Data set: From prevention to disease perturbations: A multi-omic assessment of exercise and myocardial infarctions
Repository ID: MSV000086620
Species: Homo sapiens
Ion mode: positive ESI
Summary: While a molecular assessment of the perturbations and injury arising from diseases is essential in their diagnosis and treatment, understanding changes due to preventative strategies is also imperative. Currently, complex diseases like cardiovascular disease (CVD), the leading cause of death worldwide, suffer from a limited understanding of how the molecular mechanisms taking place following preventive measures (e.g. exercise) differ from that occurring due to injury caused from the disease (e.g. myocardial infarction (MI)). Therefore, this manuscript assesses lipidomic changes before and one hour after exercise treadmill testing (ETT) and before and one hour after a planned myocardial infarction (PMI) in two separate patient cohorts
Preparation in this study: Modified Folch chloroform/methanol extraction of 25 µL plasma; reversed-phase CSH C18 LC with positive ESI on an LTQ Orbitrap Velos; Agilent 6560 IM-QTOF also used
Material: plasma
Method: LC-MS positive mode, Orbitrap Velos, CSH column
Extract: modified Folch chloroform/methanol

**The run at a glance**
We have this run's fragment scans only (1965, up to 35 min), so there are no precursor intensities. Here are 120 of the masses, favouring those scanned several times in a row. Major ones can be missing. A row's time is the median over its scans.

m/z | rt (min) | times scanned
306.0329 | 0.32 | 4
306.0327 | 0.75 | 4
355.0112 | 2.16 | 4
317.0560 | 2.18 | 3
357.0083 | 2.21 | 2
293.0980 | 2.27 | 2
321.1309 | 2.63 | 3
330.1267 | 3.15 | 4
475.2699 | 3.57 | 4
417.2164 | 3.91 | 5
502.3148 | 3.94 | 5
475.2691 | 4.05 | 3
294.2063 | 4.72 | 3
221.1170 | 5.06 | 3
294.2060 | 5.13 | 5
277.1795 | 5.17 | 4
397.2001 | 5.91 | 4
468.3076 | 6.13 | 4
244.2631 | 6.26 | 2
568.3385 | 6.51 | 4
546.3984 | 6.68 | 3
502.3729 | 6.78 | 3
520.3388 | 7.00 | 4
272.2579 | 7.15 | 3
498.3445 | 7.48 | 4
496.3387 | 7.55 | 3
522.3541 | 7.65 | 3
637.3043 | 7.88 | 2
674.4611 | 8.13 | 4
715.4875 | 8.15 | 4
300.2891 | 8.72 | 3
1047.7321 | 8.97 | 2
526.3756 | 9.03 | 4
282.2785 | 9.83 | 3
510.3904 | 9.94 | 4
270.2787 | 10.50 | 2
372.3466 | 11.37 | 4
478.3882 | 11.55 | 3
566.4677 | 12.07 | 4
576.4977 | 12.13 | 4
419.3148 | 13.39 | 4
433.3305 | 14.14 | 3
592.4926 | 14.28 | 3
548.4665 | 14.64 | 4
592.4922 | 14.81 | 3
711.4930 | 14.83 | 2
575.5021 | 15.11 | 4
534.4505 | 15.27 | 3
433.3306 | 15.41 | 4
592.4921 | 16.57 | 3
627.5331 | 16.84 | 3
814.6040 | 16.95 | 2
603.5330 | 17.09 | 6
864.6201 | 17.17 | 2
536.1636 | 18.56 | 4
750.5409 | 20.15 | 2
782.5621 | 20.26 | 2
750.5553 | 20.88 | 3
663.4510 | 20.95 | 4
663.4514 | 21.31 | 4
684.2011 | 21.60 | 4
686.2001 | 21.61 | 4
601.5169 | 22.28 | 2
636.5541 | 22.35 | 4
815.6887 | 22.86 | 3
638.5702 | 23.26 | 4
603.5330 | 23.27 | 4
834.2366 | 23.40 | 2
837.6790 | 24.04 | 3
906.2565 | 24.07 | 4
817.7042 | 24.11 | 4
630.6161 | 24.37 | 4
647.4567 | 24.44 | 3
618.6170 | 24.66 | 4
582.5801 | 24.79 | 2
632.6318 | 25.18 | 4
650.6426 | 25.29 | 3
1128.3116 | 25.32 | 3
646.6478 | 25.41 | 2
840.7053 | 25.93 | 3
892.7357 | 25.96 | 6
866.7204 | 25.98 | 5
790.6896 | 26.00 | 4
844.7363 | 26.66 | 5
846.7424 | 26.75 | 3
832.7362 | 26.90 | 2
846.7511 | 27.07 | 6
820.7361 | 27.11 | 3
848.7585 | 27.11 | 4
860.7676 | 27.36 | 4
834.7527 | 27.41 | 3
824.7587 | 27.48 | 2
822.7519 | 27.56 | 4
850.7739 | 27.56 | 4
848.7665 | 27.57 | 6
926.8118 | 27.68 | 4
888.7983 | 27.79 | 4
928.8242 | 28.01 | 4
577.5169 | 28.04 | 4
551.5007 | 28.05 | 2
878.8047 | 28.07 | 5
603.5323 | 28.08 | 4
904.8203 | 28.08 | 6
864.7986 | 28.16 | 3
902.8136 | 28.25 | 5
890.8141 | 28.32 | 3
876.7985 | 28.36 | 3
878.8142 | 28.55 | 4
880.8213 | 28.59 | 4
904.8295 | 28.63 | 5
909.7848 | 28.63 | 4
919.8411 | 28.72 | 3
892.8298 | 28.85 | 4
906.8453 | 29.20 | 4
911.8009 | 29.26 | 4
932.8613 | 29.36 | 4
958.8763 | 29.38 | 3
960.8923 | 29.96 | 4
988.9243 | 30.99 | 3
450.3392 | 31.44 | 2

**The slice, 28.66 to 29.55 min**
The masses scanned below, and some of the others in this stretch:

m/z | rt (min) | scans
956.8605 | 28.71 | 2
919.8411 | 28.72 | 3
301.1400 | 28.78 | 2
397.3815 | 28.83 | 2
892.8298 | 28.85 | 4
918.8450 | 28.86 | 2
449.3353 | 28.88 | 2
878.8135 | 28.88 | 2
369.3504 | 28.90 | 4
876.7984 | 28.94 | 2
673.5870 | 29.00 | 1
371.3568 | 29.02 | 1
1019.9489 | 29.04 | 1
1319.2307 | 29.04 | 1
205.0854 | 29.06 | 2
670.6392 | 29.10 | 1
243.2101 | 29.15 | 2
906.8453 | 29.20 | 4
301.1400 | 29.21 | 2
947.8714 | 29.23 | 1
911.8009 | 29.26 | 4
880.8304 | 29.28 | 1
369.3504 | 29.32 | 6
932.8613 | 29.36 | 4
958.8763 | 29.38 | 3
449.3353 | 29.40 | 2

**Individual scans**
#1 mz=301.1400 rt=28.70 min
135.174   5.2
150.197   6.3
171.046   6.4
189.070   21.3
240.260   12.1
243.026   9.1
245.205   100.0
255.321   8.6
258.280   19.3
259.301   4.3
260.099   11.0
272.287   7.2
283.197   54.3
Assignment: Best ion formula, uncertain: C16H22NaO4+. This scan alone may not settle the call.

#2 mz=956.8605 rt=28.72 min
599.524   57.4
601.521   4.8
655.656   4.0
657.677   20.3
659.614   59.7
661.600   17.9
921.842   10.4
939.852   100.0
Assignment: The ion is C61H114NO6+.

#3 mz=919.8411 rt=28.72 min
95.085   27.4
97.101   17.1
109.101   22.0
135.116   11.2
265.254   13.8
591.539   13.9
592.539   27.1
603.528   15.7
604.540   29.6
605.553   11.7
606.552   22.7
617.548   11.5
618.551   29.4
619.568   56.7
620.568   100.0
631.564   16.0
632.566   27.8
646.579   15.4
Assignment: The ion is C57H111N2O6+. This ion alone may not settle the call. Estimated probability 0.96.
Assigned peaks: 646.579 = C41H76NO4+ | 619.568 = C40H75O4+ | 603.528 = C34H71N2O6+ | 265.254 = C18H33O+ | 135.116 = C10H15+ | 109.101 = C8H13+ | 97.101 = C7H13+ | 95.085 = C7H11+

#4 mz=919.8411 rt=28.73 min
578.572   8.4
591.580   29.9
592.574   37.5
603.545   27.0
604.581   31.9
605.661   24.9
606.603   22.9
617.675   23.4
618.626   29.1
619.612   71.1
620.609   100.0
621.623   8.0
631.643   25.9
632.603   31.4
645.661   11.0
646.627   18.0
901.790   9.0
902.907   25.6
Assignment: Best ion formula, uncertain: C57H111N2O6+. This scan alone may not settle the call. Estimated probability 0.69.
Assigned peaks: 619.612 = C40H79N2O2+ | 605.661 = C42H85O+ | 603.545 = C38H71N2O3+ | 591.580 = C38H75N2O2+

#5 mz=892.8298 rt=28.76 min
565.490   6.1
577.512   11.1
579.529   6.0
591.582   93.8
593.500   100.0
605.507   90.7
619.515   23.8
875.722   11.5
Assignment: Best ion formula, uncertain: C56H110NO6+.

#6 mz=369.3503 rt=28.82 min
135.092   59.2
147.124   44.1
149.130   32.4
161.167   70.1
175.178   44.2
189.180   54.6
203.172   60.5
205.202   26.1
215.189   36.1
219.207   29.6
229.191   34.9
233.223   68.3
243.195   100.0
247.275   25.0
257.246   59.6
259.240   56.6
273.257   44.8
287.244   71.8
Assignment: Best ion formula, uncertain: C27H45+. This scan alone may not settle the call. Some main peaks are unassigned, so the spectrum may be mixed.

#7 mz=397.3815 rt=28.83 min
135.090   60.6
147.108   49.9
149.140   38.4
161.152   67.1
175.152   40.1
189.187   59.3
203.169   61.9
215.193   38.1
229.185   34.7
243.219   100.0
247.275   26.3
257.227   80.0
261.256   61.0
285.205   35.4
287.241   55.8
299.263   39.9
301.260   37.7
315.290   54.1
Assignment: Best ion formula, uncertain: C29H49+. Some main peaks are unassigned, so the spectrum may be mixed.

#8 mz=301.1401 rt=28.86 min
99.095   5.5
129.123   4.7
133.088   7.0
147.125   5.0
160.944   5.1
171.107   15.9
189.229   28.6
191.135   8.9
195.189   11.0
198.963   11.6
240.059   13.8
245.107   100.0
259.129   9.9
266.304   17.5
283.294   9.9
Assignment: Best ion formula, uncertain: C16H22NaO4+. This scan alone may not settle the call.

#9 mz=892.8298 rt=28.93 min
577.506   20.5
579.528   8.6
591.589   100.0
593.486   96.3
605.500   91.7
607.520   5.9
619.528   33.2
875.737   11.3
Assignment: Best ion formula, uncertain: C56H110NO6+. Some main peaks are unassigned, so the spectrum may be mixed.

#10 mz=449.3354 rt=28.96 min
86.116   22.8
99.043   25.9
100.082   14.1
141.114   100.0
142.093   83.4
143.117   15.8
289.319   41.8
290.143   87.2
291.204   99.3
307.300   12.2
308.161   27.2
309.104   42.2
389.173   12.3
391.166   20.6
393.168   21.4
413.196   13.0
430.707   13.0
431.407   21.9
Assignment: Best ion formula, uncertain: C26H45N2O4+. This scan alone may not settle the call. Some main peaks are unassigned, so the spectrum may be mixed.

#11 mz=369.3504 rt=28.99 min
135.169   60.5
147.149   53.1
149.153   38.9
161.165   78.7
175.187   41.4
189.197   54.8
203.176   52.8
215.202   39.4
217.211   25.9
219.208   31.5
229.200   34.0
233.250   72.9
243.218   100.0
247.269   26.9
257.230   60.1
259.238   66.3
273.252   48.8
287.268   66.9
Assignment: Best ion formula, uncertain: C27H45+. This scan alone may not settle the call. Some main peaks are unassigned, so the spectrum may be mixed.

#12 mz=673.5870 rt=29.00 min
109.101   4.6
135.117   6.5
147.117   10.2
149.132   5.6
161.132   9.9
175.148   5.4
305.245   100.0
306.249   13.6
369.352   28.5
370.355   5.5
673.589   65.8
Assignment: C45H78NaO2+; most likely C45H78O2 as [M+Na]+. No structure assigned. Estimated probability 0.97. Likely class: Steroids and steroid derivatives.
Assigned peaks: 673.589 = C45H78NaO2+ precursor | 369.352 = C27H45+ | 305.245 = C18H34NaO2+ | 175.148 = C13H19+ | 161.132 = C12H17+ | 149.132 = C11H17+ | 147.117 = C11H15+ | 135.117 = C10H15+ | 109.101 = C8H13+

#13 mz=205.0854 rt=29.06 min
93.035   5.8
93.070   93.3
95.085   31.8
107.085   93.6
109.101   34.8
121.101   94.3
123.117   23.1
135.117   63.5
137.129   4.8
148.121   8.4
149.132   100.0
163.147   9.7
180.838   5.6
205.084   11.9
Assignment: The ion is C12H13O3+. Estimated probability 0.97.
Assigned peaks: 205.084 = C12H13O3+ precursor | 121.101 = C9H13+ | 107.085 = C8H11+ | 93.070 = C7H9+

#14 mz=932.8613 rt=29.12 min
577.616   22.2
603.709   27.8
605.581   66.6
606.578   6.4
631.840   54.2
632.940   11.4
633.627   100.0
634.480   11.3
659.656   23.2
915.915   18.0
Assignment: Best ion formula, uncertain: C59H114NO6+.

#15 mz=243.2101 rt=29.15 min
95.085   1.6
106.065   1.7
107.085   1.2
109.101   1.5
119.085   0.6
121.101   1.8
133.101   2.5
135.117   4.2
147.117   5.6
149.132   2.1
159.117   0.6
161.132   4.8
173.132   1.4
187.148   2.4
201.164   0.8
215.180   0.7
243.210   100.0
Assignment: The ion is C18H27+. Estimated probability 1.00.
Assigned peaks: 243.210 = C18H27+ precursor | 215.180 = C16H23+ | 201.164 = C15H21+ | 187.148 = C14H19+ | 173.132 = C13H17+ | 161.132 = C12H17+ | 159.117 = C12H15+ | 149.132 = C11H17+ | 147.117 = C11H15+ | 135.117 = C10H15+ | 133.101 = C10H13+ | 121.101 = C9H13+ | 119.085 = C9H11+ | 109.101 = C8H13+ | 107.085 = C8H11+ | 95.085 = C7H11+

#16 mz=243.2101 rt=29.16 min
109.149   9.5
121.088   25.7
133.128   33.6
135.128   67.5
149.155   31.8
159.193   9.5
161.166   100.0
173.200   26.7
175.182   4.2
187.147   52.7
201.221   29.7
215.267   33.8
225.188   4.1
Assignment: The ion is C18H27+. This scan alone may not settle the call. Some main peaks are unassigned, so the spectrum may be mixed.

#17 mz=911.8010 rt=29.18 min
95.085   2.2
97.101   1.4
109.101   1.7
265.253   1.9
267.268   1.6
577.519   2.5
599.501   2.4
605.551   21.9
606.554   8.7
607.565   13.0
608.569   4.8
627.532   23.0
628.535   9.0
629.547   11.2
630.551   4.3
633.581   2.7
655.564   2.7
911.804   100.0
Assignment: C57H108NaO6+; most likely C57H108O6 as [M+Na]+. No structure assigned. Estimated probability 0.87. Likely class: Glycerolipids.
Assigned peaks: 911.804 = C57H108NaO6+ precursor | 655.564 = C41H76NaO4+ | 627.532 = C39H72NaO4+ | 605.551 = C39H73O4+ | 599.501 = C37H68NaO4+ | 577.519 = C37H69O4+ | 267.268 = C18H35O+ | 265.253 = C18H33O+ | 109.101 = C8H13+ | 97.101 = C7H13+ | 95.085 = C7H11+

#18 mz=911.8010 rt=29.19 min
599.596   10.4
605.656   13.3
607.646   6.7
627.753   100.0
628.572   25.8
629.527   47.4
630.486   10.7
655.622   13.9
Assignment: The ion is C57H108NaO6+. This scan alone may not settle the call.

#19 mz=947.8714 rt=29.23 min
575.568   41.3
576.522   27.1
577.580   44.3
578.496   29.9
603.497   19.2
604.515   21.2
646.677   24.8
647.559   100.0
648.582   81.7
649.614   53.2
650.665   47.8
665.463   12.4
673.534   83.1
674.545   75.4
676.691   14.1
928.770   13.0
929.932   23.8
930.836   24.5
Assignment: Best ion formula, uncertain: C59H115N2O6+. This scan alone may not settle the call. Estimated probability 0.78.
Assigned peaks: 649.614 = C42H81O4+ | 648.582 = C40H76N2O4+• | 647.559 = C41H75O5+ | 604.515 = C37H68N2O4+•

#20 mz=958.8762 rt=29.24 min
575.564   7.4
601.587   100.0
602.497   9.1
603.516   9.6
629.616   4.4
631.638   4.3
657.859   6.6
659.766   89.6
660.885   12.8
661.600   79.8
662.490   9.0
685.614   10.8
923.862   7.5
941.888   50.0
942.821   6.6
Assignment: The ion is C61H116NO6+.

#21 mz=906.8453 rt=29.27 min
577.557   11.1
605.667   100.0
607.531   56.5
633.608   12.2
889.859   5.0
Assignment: Comes out with scan 17, and the two masses fit one molecule, C57H108O6, as [M+Na]+ there and [M+NH4]+ here. So this ion is probably C57H112NO6+.

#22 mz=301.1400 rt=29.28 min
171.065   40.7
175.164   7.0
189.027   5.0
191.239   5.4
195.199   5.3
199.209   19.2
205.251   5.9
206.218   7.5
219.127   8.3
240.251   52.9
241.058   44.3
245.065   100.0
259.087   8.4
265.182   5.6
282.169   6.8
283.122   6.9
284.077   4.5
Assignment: Best ion formula, uncertain: C16H22NaO4+. This scan alone may not settle the call.

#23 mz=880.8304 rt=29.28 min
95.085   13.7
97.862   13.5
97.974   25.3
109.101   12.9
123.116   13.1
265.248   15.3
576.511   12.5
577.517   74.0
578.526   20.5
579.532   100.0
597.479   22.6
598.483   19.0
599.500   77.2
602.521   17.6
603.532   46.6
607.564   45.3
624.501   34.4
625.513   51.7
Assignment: Lipid: TG 52:0 (C55H106O6, [M+NH4]+).
Assigned peaks: 607.564 = C39H75O4+ | 579.532 = C37H71O4+ | 123.116 = C9H15+ | 109.101 = C8H13+ | 95.085 = C7H11+

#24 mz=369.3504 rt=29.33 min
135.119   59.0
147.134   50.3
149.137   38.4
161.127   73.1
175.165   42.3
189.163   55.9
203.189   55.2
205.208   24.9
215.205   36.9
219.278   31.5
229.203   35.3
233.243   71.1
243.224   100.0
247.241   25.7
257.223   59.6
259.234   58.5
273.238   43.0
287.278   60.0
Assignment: Best ion formula, uncertain: C27H45+. This scan alone may not settle the call. Some main peaks are unassigned, so the spectrum may be mixed.

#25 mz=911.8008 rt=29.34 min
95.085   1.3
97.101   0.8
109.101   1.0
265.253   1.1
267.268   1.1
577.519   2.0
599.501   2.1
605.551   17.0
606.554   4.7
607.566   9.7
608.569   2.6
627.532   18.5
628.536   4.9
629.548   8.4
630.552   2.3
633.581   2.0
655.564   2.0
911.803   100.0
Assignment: C57H108NaO6+; most likely C57H108O6 as [M+Na]+. No structure assigned. Estimated probability 0.87. Likely class: Glycerolipids.
Assigned peaks: 911.803 = C57H108NaO6+ precursor | 655.564 = C41H76NaO4+ | 627.532 = C39H72NaO4+ | 605.551 = C39H73O4+ | 599.501 = C37H68NaO4+ | 577.519 = C37H69O4+ | 267.268 = C18H35O+ | 265.253 = C18H33O+ | 109.101 = C8H13+ | 97.101 = C7H13+ | 95.085 = C7H11+

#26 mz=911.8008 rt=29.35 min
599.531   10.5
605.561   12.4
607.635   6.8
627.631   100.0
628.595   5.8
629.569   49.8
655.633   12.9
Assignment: C57H108NaO6+; most likely C57H108O6 as [M+Na]+. No structure assigned. Estimated probability 0.81. Likely class: Glycerolipids. This scan alone may not settle the call.
Assigned peaks: 655.633 = C43H84NaO2+ | 629.569 = C38H77O6+ | 627.631 = C40H83O4+ | 607.635 = C41H83O2+ | 605.561 = C41H74NaO+

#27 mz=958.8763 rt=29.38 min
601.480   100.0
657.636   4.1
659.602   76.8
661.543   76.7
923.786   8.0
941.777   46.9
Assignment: The ion is C61H116NO6+. Estimated probability 1.00. Likely class: Glycerolipids.
Assigned peaks: 661.543 = C41H73O6+ | 657.636 = C41H85O5+

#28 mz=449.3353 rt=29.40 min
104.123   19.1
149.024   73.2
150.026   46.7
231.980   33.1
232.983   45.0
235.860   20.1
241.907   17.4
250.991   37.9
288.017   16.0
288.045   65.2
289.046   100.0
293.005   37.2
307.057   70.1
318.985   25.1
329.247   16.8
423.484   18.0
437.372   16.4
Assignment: Best ion formula, uncertain: C26H45N2O4+. This scan alone may not settle the call.

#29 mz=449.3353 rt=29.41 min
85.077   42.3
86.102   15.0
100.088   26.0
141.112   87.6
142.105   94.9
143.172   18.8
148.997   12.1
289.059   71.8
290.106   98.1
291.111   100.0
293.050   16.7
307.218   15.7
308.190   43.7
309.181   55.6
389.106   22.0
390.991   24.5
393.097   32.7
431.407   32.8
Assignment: Best ion formula, uncertain: C26H45N2O4+. This scan alone may not settle the call. Some main peaks are unassigned, so the spectrum may be mixed.

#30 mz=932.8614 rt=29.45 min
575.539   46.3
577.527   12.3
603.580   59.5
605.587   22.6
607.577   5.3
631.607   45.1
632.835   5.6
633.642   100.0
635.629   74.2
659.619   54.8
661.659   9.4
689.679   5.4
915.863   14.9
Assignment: Best ion formula, uncertain: C59H114NO6+. Estimated probability 0.70.
Assigned peaks: 915.863 = C59H113NO5+• | 689.679 = C46H89O3+ | 659.619 = C40H83O6+ | 605.587 = C40H77O3+ | 575.539 = C38H71O3+

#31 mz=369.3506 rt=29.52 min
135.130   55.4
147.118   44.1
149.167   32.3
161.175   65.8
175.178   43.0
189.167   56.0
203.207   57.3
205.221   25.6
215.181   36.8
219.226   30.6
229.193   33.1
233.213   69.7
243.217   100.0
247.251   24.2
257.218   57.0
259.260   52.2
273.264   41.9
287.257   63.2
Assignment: The ion is C27H45+. This scan alone may not settle the call. Some main peaks are unassigned, so the spectrum may be mixed.

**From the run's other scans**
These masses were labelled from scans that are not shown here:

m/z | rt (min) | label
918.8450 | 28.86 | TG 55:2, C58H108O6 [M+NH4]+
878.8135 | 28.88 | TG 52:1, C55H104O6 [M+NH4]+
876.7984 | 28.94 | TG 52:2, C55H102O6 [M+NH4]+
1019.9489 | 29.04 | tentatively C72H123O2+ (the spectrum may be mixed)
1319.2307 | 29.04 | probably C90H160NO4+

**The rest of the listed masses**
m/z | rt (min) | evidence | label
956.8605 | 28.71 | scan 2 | probably C61H114NO6+
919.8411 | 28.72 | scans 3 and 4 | probably C57H111N2O6+
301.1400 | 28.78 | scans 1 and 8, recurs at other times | tentatively C16H22NaO4+ (perhaps background, or a peak's tail)
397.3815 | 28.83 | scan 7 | tentatively C29H49+ (the spectrum may be mixed)
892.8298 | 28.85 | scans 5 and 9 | tentatively C56H110NO6+
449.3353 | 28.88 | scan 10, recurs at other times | tentatively C26H45N2O4+ (the spectrum may be mixed) (perhaps background, or a peak's tail)
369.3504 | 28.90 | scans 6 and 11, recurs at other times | tentatively C27H45+ (the spectrum may be mixed) (perhaps background, or a peak's tail)
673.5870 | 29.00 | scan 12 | probably C45H78O2 [M+Na]+
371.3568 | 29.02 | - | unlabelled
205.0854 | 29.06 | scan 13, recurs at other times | C12H13O3+ (perhaps background, or a peak's tail)
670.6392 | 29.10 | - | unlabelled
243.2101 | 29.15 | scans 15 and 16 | C18H27+
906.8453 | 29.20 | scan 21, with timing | probably [M+NH4]+ of the molecule that gives 911.8009 (C57H108O6)
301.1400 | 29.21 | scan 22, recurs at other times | tentatively C16H22NaO4+ (perhaps background, or a peak's tail)
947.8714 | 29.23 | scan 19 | tentatively C59H115N2O6+
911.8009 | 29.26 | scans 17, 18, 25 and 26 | probably C57H108O6 [M+Na]+
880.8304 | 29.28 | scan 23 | TG 52:0, C55H106O6 [M+NH4]+
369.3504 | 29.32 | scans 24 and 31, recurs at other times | tentatively C27H45+ (the spectrum may be mixed) (perhaps background, or a peak's tail)
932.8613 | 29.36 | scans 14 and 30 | tentatively C59H114NO6+
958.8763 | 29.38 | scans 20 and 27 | probably C61H116NO6+
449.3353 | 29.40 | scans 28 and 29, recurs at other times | tentatively C26H45N2O4+ (perhaps background, or a peak's tail)

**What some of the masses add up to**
- At 29.26 min, 2 masses probably come from one molecule, C57H108O6: 911.8009 [M+Na]+ and 906.8453 [M+NH4]+.